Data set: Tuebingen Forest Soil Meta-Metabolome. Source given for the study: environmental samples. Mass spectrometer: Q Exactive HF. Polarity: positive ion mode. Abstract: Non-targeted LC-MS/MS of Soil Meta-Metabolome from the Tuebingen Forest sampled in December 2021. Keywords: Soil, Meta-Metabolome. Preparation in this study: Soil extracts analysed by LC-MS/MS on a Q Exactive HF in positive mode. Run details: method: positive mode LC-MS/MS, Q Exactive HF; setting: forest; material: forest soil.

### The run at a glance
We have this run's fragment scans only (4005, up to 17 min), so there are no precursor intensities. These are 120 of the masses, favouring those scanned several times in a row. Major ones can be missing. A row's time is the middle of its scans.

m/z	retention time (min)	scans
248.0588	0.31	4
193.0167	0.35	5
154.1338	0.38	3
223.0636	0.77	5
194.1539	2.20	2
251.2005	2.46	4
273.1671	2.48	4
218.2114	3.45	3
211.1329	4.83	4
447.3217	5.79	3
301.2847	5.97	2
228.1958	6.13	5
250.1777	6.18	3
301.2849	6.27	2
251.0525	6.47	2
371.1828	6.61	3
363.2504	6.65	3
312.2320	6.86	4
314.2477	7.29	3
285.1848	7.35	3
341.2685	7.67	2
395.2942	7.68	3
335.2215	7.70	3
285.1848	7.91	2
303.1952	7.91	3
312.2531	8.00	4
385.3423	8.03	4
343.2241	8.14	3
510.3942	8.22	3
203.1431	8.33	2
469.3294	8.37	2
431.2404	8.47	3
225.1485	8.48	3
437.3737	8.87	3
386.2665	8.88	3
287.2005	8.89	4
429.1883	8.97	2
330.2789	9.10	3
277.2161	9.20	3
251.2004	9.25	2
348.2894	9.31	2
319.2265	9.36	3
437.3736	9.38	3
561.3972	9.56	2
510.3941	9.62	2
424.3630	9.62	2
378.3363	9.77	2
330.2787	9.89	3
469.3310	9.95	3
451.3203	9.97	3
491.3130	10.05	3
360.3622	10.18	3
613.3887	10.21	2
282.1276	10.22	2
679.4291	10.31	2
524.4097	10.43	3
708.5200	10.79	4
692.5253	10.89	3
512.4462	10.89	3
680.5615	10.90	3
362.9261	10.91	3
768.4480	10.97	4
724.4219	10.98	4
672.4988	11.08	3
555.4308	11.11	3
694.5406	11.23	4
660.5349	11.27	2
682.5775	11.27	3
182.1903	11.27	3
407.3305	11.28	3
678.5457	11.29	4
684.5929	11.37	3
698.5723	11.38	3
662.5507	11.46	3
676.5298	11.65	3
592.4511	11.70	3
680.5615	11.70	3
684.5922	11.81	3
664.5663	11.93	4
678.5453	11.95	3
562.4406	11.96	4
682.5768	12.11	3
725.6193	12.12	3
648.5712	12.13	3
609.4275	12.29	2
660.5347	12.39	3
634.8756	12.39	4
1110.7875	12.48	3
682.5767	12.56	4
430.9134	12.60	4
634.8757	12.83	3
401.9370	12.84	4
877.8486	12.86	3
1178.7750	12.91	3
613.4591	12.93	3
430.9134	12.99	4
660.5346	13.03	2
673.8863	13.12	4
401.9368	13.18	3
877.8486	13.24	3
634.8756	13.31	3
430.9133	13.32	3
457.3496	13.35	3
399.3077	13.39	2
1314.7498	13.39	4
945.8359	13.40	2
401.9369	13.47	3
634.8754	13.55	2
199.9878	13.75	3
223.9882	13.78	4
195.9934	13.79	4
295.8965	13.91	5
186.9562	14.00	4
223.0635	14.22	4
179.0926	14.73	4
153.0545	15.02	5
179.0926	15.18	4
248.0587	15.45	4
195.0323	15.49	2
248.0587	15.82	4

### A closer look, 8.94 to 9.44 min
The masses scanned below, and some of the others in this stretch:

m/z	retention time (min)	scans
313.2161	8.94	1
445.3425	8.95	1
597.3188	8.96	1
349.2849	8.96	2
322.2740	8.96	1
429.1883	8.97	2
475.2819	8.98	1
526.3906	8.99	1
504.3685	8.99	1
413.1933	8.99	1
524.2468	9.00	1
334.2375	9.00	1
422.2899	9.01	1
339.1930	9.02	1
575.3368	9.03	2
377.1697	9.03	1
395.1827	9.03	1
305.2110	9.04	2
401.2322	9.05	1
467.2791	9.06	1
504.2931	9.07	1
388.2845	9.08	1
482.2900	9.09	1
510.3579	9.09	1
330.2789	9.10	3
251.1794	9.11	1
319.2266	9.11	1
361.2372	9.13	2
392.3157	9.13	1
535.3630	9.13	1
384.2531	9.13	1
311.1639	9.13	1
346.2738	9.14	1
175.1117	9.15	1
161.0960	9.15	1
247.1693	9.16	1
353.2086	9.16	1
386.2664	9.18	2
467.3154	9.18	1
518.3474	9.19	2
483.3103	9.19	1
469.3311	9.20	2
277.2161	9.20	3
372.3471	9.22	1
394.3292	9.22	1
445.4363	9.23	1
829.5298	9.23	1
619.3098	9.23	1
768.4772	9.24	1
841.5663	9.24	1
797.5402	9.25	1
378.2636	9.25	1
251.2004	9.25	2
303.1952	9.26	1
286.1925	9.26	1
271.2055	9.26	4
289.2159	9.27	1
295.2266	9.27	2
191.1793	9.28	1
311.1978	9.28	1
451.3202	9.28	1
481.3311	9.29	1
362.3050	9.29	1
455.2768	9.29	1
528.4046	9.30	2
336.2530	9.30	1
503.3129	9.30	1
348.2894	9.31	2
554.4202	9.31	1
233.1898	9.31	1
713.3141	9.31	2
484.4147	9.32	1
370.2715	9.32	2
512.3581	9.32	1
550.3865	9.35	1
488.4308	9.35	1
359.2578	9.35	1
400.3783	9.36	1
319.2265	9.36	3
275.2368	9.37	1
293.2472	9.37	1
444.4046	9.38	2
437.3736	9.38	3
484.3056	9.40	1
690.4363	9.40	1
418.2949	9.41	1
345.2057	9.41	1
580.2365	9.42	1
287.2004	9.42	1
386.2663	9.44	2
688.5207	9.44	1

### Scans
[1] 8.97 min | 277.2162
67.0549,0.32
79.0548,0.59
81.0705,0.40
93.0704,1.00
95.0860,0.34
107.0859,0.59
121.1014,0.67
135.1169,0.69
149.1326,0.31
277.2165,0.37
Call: The ion is C18H29O2+. Confidence 1.00.
Peak assignments:
- 67.0549 C5H7+
- 79.0548 C6H7+
- 81.0705 C6H9+
- 93.0704 C7H9+
- 95.0860 C7H11+
- 107.0859 C8H11+
- 149.1326 C11H17+
- 277.2165 precursor

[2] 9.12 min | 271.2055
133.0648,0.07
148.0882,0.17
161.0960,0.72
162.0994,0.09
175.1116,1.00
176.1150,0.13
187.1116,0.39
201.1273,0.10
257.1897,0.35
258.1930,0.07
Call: The ion is C19H27O+. Confidence 1.00.
Peak assignments:
- 133.0648 C9H9O+
- 148.0882 C10H12O+•
- 161.0960 C11H13O+
- 175.1116 C12H15O+ (C7H12 lost)
- 187.1116 C13H15O+ (C6H12 lost)
- 201.1273 C14H17O+ (C5H10 lost)
- 257.1897 C18H25O+ (CH2 lost)

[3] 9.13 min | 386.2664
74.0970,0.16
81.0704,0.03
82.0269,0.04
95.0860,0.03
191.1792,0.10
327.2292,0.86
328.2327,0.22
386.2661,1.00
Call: The ion is C22H37NNaO3+. Another ion of the same compound would help confirm this. Confidence 0.98.
Peak assignments:
- 74.0970 C4H12N+
- 82.0269 C2H5NNaO+
- 191.1792 C14H23+
- 327.2292 C20H32NaO2+ (C2H5NO lost)
- 386.2661 precursor

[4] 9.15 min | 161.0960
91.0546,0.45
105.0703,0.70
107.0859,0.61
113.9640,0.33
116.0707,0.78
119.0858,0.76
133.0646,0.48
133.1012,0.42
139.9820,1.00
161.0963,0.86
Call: Mass differences fit C2H4 to 133.0646, C2H2O to 119.0858. Low-mass fragments fit 133.0646 C9H9O+, 119.0858 C9H11+, 107.0859 C8H11+, 105.0703 C8H9+, 91.0546 C7H7+. Often a marker: 91.0546 (benzyl or tropylium); isomers are possible. Formula: undetermined. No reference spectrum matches.

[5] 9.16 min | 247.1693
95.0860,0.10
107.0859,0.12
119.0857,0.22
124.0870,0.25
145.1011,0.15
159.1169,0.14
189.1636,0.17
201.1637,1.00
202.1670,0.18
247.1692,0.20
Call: Ion C16H23O2+, likely [M+H]+ of C16H22O2; structure open. Confidence 0.83.
Peak assignments:
- 95.0860 C7H11+
- 107.0859 C8H11+
- 119.0857 C9H11+
- 145.1011 C11H13+
- 159.1169 C12H15+ (C4H8O2 lost)
- 189.1636 C14H21+ (C2H2O2 lost)
- 201.1637 C15H21+ (CH2O2 lost)
- 247.1692 precursor

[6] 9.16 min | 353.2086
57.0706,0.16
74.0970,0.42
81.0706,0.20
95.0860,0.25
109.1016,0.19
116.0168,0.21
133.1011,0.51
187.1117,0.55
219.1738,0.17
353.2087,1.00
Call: Ion C21H30NaO3+, likely [M+Na]+ of C21H30O3; structure open. Confidence 0.89. Likely class: Prenol lipids. Another ion of the same compound would help confirm this.
Peak assignments:
- 57.0706 C4H9+
- 81.0706 C6H9+
- 95.0860 C7H11+
- 109.1016 C8H13+
- 187.1117 C13H15O+
- 219.1738 C15H23O+
- 353.2087 precursor

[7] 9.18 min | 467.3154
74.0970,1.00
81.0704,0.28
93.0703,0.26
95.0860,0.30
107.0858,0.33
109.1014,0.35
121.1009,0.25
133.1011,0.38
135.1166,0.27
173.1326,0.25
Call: Best ion formula, uncertain: C30H43O4+. A better scan would help confirm this. Confidence 0.77.
Peak assignments:
- 81.0704 C6H9+
- 93.0703 C7H9+
- 95.0860 C7H11+
- 107.0858 C8H11+
- 109.1014 C8H13+
- 173.1326 C13H17+

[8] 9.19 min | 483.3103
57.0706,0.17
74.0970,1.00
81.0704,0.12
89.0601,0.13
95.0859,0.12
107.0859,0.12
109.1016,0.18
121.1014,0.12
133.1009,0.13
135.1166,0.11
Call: Best ion formula, uncertain: C30H43O5+. Another ion of the same compound would help confirm this. Confidence 0.77.
Peak assignments:
- 57.0706 C4H9+
- 81.0704 C6H9+
- 95.0859 C7H11+
- 107.0859 C8H11+
- 109.1016 C8H13+

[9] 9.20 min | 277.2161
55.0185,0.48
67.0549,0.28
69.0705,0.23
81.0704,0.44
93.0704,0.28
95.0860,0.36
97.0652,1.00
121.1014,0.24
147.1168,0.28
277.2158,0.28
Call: The ion is C18H29O2+. Confidence 1.00.
Peak assignments:
- 55.0185 C3H3O+
- 67.0549 C5H7+
- 69.0705 C5H9+
- 81.0704 C6H9+
- 93.0704 C7H9+
- 95.0860 C7H11+
- 97.0652 C6H9O+
- 147.1168 C11H15+
- 277.2158 precursor

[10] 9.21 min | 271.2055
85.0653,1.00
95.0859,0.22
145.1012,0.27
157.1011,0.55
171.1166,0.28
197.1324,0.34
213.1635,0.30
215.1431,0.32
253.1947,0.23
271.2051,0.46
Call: The ion is C19H27O+. Confidence 1.00. Likely class: Steroids and steroid derivatives.
Peak assignments:
- 85.0653 C5H9O+
- 95.0859 C7H11+
- 145.1012 C11H13+
- 157.1011 C12H13+
- 171.1166 C13H15+
- 197.1324 C15H17+ (C4H10O lost)
- 213.1635 C16H21+ (C3H6O lost)
- 215.1431 C15H19O+ (C4H8 lost)
- 253.1947 C19H25+ (H2O lost)
- 271.2051 precursor

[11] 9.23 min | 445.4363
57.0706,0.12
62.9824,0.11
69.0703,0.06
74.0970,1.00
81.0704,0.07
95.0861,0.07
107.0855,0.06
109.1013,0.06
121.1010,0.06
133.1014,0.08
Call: Low-mass fragments fit 109.1013 C8H13+, 107.0855 C8H11+, 81.0704 C6H9+, 69.0703 C5H9+. Formula: undetermined. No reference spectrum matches.

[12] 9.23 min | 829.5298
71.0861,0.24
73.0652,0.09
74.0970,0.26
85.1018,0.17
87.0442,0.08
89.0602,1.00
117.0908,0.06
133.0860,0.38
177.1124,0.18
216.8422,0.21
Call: Low-mass fragments fit 117.0908 C6H13O2+, 89.0602 C4H9O2+, 87.0442 C4H7O2+, 73.0652 C4H9O+. Often a marker: 89.0602 (polyethylene glycol unit); isomers are possible. Formula: undetermined. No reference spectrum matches.

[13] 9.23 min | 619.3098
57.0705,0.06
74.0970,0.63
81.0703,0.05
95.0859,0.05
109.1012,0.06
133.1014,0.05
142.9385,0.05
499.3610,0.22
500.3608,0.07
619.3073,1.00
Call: Low-mass fragments fit 109.1012 C8H13+, 95.0859 C7H11+, 81.0703 C6H9+, 74.0970 C4H12N+. Formula: undetermined. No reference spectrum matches.

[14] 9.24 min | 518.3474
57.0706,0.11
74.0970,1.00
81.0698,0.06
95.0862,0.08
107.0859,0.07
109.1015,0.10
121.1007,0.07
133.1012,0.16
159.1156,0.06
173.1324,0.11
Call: The ion is C30H48NO6+. Confidence 0.94.
Peak assignments:
- 57.0706 C4H9+
- 74.0970 C4H12N+
- 81.0698 C6H9+
- 95.0862 C7H11+
- 107.0859 C8H11+
- 109.1015 C8H13+
- 173.1324 C13H17+

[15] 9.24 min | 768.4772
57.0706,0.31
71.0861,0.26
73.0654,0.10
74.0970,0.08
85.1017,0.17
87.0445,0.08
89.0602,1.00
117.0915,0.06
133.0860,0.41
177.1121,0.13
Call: Best ion formula, uncertain: C34H74NO15S+. Confidence 0.58.
Peak assignments:
- 57.0706 C4H9+
- 71.0861 C5H11+
- 73.0654 C4H9O+
- 85.1017 C6H13+
- 87.0445 C4H7O2+
- 89.0602 C4H9O2+
- 117.0915 C6H13O2+
- 177.1121 C8H17O4+
Ranked candidates for C34H70O15S [M+NH4]+:
- CCCCCCCCCCCCOCCOCCOCCOCCOCCOCCOCCOCCOCCOCCOCCOS(=O)(=O)O, p=49%
- other, p=51%

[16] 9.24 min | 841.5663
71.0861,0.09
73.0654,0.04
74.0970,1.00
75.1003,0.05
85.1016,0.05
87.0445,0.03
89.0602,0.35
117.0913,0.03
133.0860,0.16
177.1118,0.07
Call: Low-mass fragments fit 89.0602 C4H9O2+, 85.1016 C6H13+, 74.0970 C4H12N+. Often a marker: 89.0602 (polyethylene glycol unit); isomers are possible. Formula: undetermined. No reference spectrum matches.

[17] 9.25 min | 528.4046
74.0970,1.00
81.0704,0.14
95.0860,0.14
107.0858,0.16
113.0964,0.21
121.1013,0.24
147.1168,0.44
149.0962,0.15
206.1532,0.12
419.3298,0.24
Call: The ion is C33H54NO4+. Confidence 0.94.
Peak assignments:
- 81.0704 C6H9+
- 95.0860 C7H11+
- 107.0858 C8H11+
- 113.0964 C7H13O+
- 147.1168 C11H15+
- 149.0962 C10H13O+
- 206.1532 C13H20NO+

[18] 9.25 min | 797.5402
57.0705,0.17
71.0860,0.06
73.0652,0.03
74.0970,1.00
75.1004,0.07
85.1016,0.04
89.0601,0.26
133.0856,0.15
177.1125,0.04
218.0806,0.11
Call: Low-mass fragments fit 89.0601 C4H9O2+, 74.0970 C4H12N+, 71.0860 C5H11+. Often a marker: 89.0601 (polyethylene glycol unit); isomers are possible. Formula: undetermined. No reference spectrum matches.

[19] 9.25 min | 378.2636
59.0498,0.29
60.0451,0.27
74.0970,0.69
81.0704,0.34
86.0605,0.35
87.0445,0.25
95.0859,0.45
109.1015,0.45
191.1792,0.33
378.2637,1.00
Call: The ion is C22H36NO4+. Confidence 0.96.
Peak assignments:
- 59.0498 C3H7O+
- 60.0451 C2H6NO+
- 74.0970 C4H12N+
- 81.0704 C6H9+
- 86.0605 C4H8NO+
- 87.0445 C4H7O2+
- 95.0859 C7H11+
- 109.1015 C8H13+
- 191.1792 C14H23+
- 378.2637 precursor

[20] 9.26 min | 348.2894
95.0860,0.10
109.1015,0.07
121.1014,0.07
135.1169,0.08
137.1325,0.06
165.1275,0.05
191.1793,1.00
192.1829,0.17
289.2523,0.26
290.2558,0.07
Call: The ion is C22H38NO2+. Confidence 0.96.
Peak assignments:
- 95.0860 C7H11+
- 109.1015 C8H13+
- 137.1325 C10H17+
- 165.1275 C11H17O+
- 191.1793 C14H23+
- 289.2523 C20H33O+ (C2H5NO lost)

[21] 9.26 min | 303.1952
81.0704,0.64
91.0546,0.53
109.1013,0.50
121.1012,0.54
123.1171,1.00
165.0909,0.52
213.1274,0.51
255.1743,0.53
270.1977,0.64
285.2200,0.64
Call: Ion C19H27O3+, likely [M+H]+ of C19H26O3; structure open. Confidence 0.84.
Peak assignments:
- 81.0704 C6H9+
- 91.0546 C7H7+
- 109.1013 C8H13+
- 123.1171 C9H15+
- 165.0909 C10H13O2+
- 213.1274 C15H17O+ (C4H10O2 lost)
- 255.1743 C18H23O+ (CH4O2 lost)
Ranked candidates for C19H26O3 [M+H]+:
- COc1cc2c(cc1C)CCC1C(C)(C(=O)O)CCCC21C, p=5%
- CC(C)=CCCC(C)=CCCC1=CCC2C(=O)OC(=O)C2C1, p=5%
- Allethrin, C=CCC1=C(C)C(OC(=O)C2C(C=C(C)C)C2(C)C)CC1=O, p=4%
- other, p=86%

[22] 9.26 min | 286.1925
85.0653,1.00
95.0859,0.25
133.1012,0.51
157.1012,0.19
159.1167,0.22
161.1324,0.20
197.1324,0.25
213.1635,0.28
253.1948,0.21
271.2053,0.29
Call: Low-mass fragments fit 161.1324 C12H17+, 159.1167 C12H15+, 157.1012 C12H13+, 95.0859 C7H11+, 85.0653 C5H9O+. Ranked ion formulas (unconfirmed): C15H29NO2P+, score 0.24. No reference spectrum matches.

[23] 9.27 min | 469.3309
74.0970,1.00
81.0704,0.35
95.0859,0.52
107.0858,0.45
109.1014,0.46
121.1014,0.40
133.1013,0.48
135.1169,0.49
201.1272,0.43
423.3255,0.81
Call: Ion C30H45O4+, likely [M+H]+ of C30H44O4; structure open. Confidence 0.81. Likely class: Prenol lipids.
Peak assignments:
- 81.0704 C6H9+
- 95.0859 C7H11+
- 107.0858 C8H11+
- 109.1014 C8H13+
- 201.1272 C14H17O+
- 423.3255 C29H43O2+ (CH2O2 lost)

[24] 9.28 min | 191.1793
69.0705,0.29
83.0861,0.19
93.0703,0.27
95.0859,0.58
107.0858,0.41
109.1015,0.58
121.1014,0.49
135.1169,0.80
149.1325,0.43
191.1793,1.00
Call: The ion is C14H23+. Confidence 1.00.
Peak assignments:
- 69.0705 C5H9+
- 83.0861 C6H11+
- 93.0703 C7H9+ (C7H14 lost)
- 95.0859 C7H11+ (C7H12 lost)
- 107.0858 C8H11+ (C6H12 lost)
- 109.1015 C8H13+ (C6H10 lost)
- 149.1325 C11H17+ (C3H6 lost)
- 191.1793 precursor

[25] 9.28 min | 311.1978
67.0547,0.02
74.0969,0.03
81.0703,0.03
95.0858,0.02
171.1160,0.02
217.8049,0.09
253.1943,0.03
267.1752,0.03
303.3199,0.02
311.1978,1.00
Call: The ion is C19H28NaO2+. Another ion of the same compound would help confirm this.

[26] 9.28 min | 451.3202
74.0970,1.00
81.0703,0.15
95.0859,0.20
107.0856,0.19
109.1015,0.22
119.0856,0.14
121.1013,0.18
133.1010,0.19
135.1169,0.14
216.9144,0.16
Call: The ion is C30H43O3+. Confidence 0.99.
Peak assignments:
- 81.0703 C6H9+
- 95.0859 C7H11+
- 107.0856 C8H11+
- 109.1015 C8H13+
- 119.0856 C9H11+

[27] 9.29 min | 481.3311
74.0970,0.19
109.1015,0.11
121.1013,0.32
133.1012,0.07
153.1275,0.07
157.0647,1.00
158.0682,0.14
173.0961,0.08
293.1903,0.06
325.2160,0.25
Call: Best ion formula, uncertain: C31H45O4+. A better scan would help confirm this. Confidence 0.71.
Peak assignments:
- 109.1015 C8H13+
- 153.1275 C10H17O+
- 157.0647 C11H9O+
- 173.0961 C12H13O+
- 293.1903 C21H25O+
- 325.2160 C22H29O2+

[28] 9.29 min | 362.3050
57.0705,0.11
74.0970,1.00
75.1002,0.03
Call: The ion is C23H40NO2+. Confidence 1.00.
Peak assignments:
- 57.0705 C4H9+

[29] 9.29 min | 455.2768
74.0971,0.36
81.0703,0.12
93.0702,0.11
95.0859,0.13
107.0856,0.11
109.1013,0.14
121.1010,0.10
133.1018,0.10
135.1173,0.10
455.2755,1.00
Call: Best ion formula, uncertain: C21H44O8P+. This spectrum alone may not be enough to confirm it. Confidence 0.52.
Peak assignments:
- 81.0703 C6H9+
- 93.0702 C7H9+
- 95.0859 C7H11+
- 107.0856 C8H11+
- 109.1013 C8H13+
- 455.2755 precursor

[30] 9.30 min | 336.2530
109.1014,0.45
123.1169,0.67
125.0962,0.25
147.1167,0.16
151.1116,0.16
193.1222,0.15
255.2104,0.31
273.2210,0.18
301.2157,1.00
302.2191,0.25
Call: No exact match. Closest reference: 6-acetyloxy-7-ethenyl-1,4a,7-trimethyl-3,4,4b,5,6,8,10,10a-octahydro-2H-phenanthrene-1-carboxylic acid, C=CC1(C)CC2=CCC3C(C)(C(=O)O)CCCC3(C)C2CC1OC(C)=O ([M+NH4]+ 378.2639), shifted by -42.0106 (-C2H2O). So [M+NH4]+ of C20H30O3. The formula is firmer than the structure.
Peak assignments:
- 109.1014 C8H13+
- 123.1169 C9H15+
- 125.0962 C8H13O+
- 147.1167 C11H15+
- 151.1116 C10H15O+
- 193.1222 C12H17O2+
- 255.2104 C19H27+
- 301.2157 C20H29O2+ (H2O + NH3 lost)

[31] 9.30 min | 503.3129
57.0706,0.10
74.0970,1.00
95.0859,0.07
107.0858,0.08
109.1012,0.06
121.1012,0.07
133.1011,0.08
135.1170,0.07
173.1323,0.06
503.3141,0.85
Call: Low-mass fragments fit 173.1323 C13H17+, 109.1012 C8H13+, 107.0858 C8H11+, 95.0859 C7H11+. Formula: undetermined. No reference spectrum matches.

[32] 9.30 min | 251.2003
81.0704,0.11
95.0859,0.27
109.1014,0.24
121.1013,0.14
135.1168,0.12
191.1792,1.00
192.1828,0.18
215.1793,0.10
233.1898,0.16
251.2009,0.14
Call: Ion C16H27O2+, likely [M+H]+ of C16H26O2; structure open. Confidence 0.97.
Peak assignments:
- 81.0704 C6H9+
- 95.0859 C7H11+
- 109.1014 C8H13+
- 191.1792 C14H23+ (C2H4O2 lost)
- 215.1793 C16H23+ (2 H2O lost)
- 233.1898 C16H25O+ (H2O lost)
- 251.2009 precursor
Ranked candidates for C16H26O2 [M+H]+:
- Sclareolide, CC1(C)CCCC2(C)C1CCC1(C)OC(=O)CC12, p=38%
- CC1CCC2C(C)(C)CCCC23CC(=O)OC13C, p=4%
- CC1CC2C(C)(C)CCCC2(C)C2CC(=O)OC12, p=4%
- CC1CCCC2(C)C1CCC(C)C21CCC(=O)O1, p=3%
- other, p=51%

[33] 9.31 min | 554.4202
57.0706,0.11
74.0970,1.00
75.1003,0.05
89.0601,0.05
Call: The ion is C35H56NO4+. Confidence 0.94.
Peak assignments:
- 57.0706 C4H9+

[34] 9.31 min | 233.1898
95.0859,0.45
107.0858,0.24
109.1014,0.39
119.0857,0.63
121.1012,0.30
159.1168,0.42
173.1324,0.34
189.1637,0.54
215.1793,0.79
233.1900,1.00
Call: Appears at about the same time as scan 32, and the two masses fit one molecule, C16H26O2, as [M+H]+ there and [M+H-H2O]+ here. That would make the ion C16H25O+.
Peak assignments:
- 95.0859 C7H11+
- 107.0858 C8H11+
- 109.1014 C8H13+
- 119.0857 C9H11+
- 159.1168 C12H15+ (C4H10O lost)
- 173.1324 C13H17+ (C3H8O lost)
- 189.1637 C14H21+ (C2H4O lost)
- 215.1793 C16H23+ (H2O lost)
- 233.1900 precursor

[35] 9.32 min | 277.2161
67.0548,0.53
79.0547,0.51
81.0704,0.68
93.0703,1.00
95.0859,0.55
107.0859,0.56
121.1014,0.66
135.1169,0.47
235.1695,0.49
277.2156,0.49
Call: The ion is C18H29O2+. Confidence 1.00.
Peak assignments:
- 67.0548 C5H7+
- 79.0547 C6H7+
- 81.0704 C6H9+
- 93.0703 C7H9+
- 95.0859 C7H11+
- 107.0859 C8H11+
- 235.1695 C15H23O2+ (C3H6 lost)
- 277.2156 precursor

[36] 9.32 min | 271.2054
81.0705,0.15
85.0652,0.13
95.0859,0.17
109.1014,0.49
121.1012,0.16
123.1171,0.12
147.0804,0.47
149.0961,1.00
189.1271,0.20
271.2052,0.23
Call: The ion is C19H27O+. Confidence 1.00.
Peak assignments:
- 81.0705 C6H9+
- 85.0652 C5H9O+
- 95.0859 C7H11+
- 109.1014 C8H13+
- 123.1171 C9H15+
- 147.0804 C10H11O+
- 149.0961 C10H13O+
- 189.1271 C13H17O+ (C6H10 lost)
- 271.2052 precursor

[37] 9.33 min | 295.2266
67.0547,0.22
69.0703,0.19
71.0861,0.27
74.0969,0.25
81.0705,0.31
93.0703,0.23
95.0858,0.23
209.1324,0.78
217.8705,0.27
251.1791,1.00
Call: The ion is C18H31O3+. Confidence 1.00.
Peak assignments:
- 67.0547 C5H7+
- 69.0703 C5H9+
- 71.0861 C5H11+
- 81.0705 C6H9+
- 93.0703 C7H9+
- 95.0858 C7H11+

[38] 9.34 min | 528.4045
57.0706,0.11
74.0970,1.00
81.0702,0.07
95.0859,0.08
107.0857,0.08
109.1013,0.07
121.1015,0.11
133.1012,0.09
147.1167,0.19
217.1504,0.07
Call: The ion is C33H54NO4+. Confidence 0.99.
Peak assignments:
- 57.0706 C4H9+
- 81.0702 C6H9+
- 95.0859 C7H11+
- 107.0857 C8H11+
- 109.1013 C8H13+
- 147.1167 C11H15+

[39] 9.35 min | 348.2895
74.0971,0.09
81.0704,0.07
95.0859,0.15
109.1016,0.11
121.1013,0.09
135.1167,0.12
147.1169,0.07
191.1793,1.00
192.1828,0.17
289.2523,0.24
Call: The ion is C22H38NO2+. Confidence 0.96.
Peak assignments:
- 74.0971 C4H12N+
- 81.0704 C6H9+
- 95.0859 C7H11+
- 109.1016 C8H13+
- 147.1169 C11H15+
- 191.1793 C14H23+
- 289.2523 C20H33O+ (C2H5NO lost)

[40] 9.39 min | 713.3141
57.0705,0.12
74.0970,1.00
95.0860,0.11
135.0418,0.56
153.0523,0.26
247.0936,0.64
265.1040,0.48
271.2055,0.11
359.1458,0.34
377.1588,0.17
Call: Low-mass fragments fit 95.0860 C7H11+. Formula: undetermined. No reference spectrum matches.

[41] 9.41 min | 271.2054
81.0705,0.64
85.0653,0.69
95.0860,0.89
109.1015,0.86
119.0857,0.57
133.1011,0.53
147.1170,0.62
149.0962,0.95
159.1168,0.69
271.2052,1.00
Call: The ion is C19H27O+. Confidence 1.00.
Peak assignments:
- 81.0705 C6H9+
- 85.0653 C5H9O+
- 95.0860 C7H11+
- 109.1015 C8H13+
- 119.0857 C9H11+
- 147.1170 C11H15+
- 149.0962 C10H13O+
- 159.1168 C12H15+
- 271.2052 precursor

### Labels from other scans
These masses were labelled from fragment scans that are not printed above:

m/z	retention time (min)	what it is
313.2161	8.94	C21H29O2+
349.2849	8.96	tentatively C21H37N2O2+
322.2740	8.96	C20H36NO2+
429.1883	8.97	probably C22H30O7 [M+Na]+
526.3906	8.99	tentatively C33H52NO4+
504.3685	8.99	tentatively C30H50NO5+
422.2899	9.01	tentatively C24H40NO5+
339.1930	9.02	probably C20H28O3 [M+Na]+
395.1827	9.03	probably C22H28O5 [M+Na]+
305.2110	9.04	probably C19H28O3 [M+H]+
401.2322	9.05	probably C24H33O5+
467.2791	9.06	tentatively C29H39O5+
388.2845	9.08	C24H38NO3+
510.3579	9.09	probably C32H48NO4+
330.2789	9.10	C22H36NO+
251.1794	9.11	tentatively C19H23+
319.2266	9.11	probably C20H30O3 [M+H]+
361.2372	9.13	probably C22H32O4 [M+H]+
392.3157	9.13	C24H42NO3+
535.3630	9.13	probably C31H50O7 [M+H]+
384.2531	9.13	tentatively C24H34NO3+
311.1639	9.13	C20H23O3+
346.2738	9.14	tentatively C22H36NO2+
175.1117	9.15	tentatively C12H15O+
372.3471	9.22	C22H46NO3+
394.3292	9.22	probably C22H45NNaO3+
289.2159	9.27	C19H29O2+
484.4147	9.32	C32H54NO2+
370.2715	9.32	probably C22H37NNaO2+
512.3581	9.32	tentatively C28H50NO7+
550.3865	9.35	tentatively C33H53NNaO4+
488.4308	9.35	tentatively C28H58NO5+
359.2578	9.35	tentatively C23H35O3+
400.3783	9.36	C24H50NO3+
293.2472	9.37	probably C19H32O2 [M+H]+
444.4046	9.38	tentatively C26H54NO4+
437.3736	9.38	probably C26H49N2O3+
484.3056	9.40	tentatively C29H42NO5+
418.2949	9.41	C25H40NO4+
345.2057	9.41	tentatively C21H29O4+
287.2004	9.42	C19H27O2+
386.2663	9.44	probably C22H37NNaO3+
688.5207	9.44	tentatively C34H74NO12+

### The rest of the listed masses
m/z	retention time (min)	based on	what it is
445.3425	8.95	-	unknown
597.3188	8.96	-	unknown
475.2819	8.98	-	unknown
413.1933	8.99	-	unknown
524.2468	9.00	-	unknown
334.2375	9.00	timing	probably [M+NH4]+ of the molecule that gives 339.1930 (C20H28O3)
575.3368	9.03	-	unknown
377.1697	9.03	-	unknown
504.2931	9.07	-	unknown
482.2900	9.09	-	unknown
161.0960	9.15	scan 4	unknown
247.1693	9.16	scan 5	probably C16H22O2 [M+H]+
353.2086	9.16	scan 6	probably C21H30O3 [M+Na]+
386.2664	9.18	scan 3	probably C22H37NNaO3+
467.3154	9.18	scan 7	tentatively C30H43O4+
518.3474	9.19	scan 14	C30H48NO6+
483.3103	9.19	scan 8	tentatively C30H43O5+
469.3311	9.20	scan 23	probably C30H44O4 [M+H]+
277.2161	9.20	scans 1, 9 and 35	C18H29O2+
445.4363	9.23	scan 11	unknown
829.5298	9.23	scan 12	unknown
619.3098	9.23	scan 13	unknown
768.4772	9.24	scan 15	tentatively C34H74NO15S+
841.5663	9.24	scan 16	unknown
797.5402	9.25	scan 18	unknown
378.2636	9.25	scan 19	C22H36NO4+
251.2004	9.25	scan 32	probably C16H26O2 [M+H]+
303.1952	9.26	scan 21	probably C19H26O3 [M+H]+
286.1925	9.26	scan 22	unknown
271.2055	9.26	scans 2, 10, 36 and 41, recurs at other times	C19H27O+ (perhaps background, or a peak's tail)
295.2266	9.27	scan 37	C18H31O3+
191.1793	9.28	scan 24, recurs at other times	C14H23+ (perhaps background, or a peak's tail)
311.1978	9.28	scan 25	probably C19H28NaO2+
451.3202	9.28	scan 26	C30H43O3+
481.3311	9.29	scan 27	tentatively C31H45O4+
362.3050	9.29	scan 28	C23H40NO2+
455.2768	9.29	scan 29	tentatively C21H44O8P+
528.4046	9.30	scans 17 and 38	C33H54NO4+
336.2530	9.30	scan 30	probably C20H30O3 [M+NH4]+
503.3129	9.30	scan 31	unknown
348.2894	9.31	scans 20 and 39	C22H38NO2+
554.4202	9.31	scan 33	C35H56NO4+
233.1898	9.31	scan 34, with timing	probably [M+H-H2O]+ of the molecule that gives 251.2004 (C16H26O2)
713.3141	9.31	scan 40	unknown
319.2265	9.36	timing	probably [M+H]+ of the molecule that gives 336.2530 (C20H30O3)
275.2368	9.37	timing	probably [M+H-H2O]+ of the molecule that gives 293.2472 (C19H32O2)
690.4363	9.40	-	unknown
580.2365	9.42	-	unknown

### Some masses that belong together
- At 9.02 min, 2 masses probably come from one molecule, C20H28O3: 339.1930 [M+Na]+ and 334.2375 [M+NH4]+.
- At 9.25 min, 2 masses probably come from one molecule, C16H26O2: 251.2004 [M+H]+ and 233.1898 [M+H-H2O]+.
- At 9.30 min, 2 masses probably come from one molecule, C20H30O3: 336.2530 [M+NH4]+ and 319.2265 [M+H]+.
- At 9.37 min, 2 masses probably come from one molecule, C19H32O2: 293.2472 [M+H]+ and 275.2368 [M+H-H2O]+.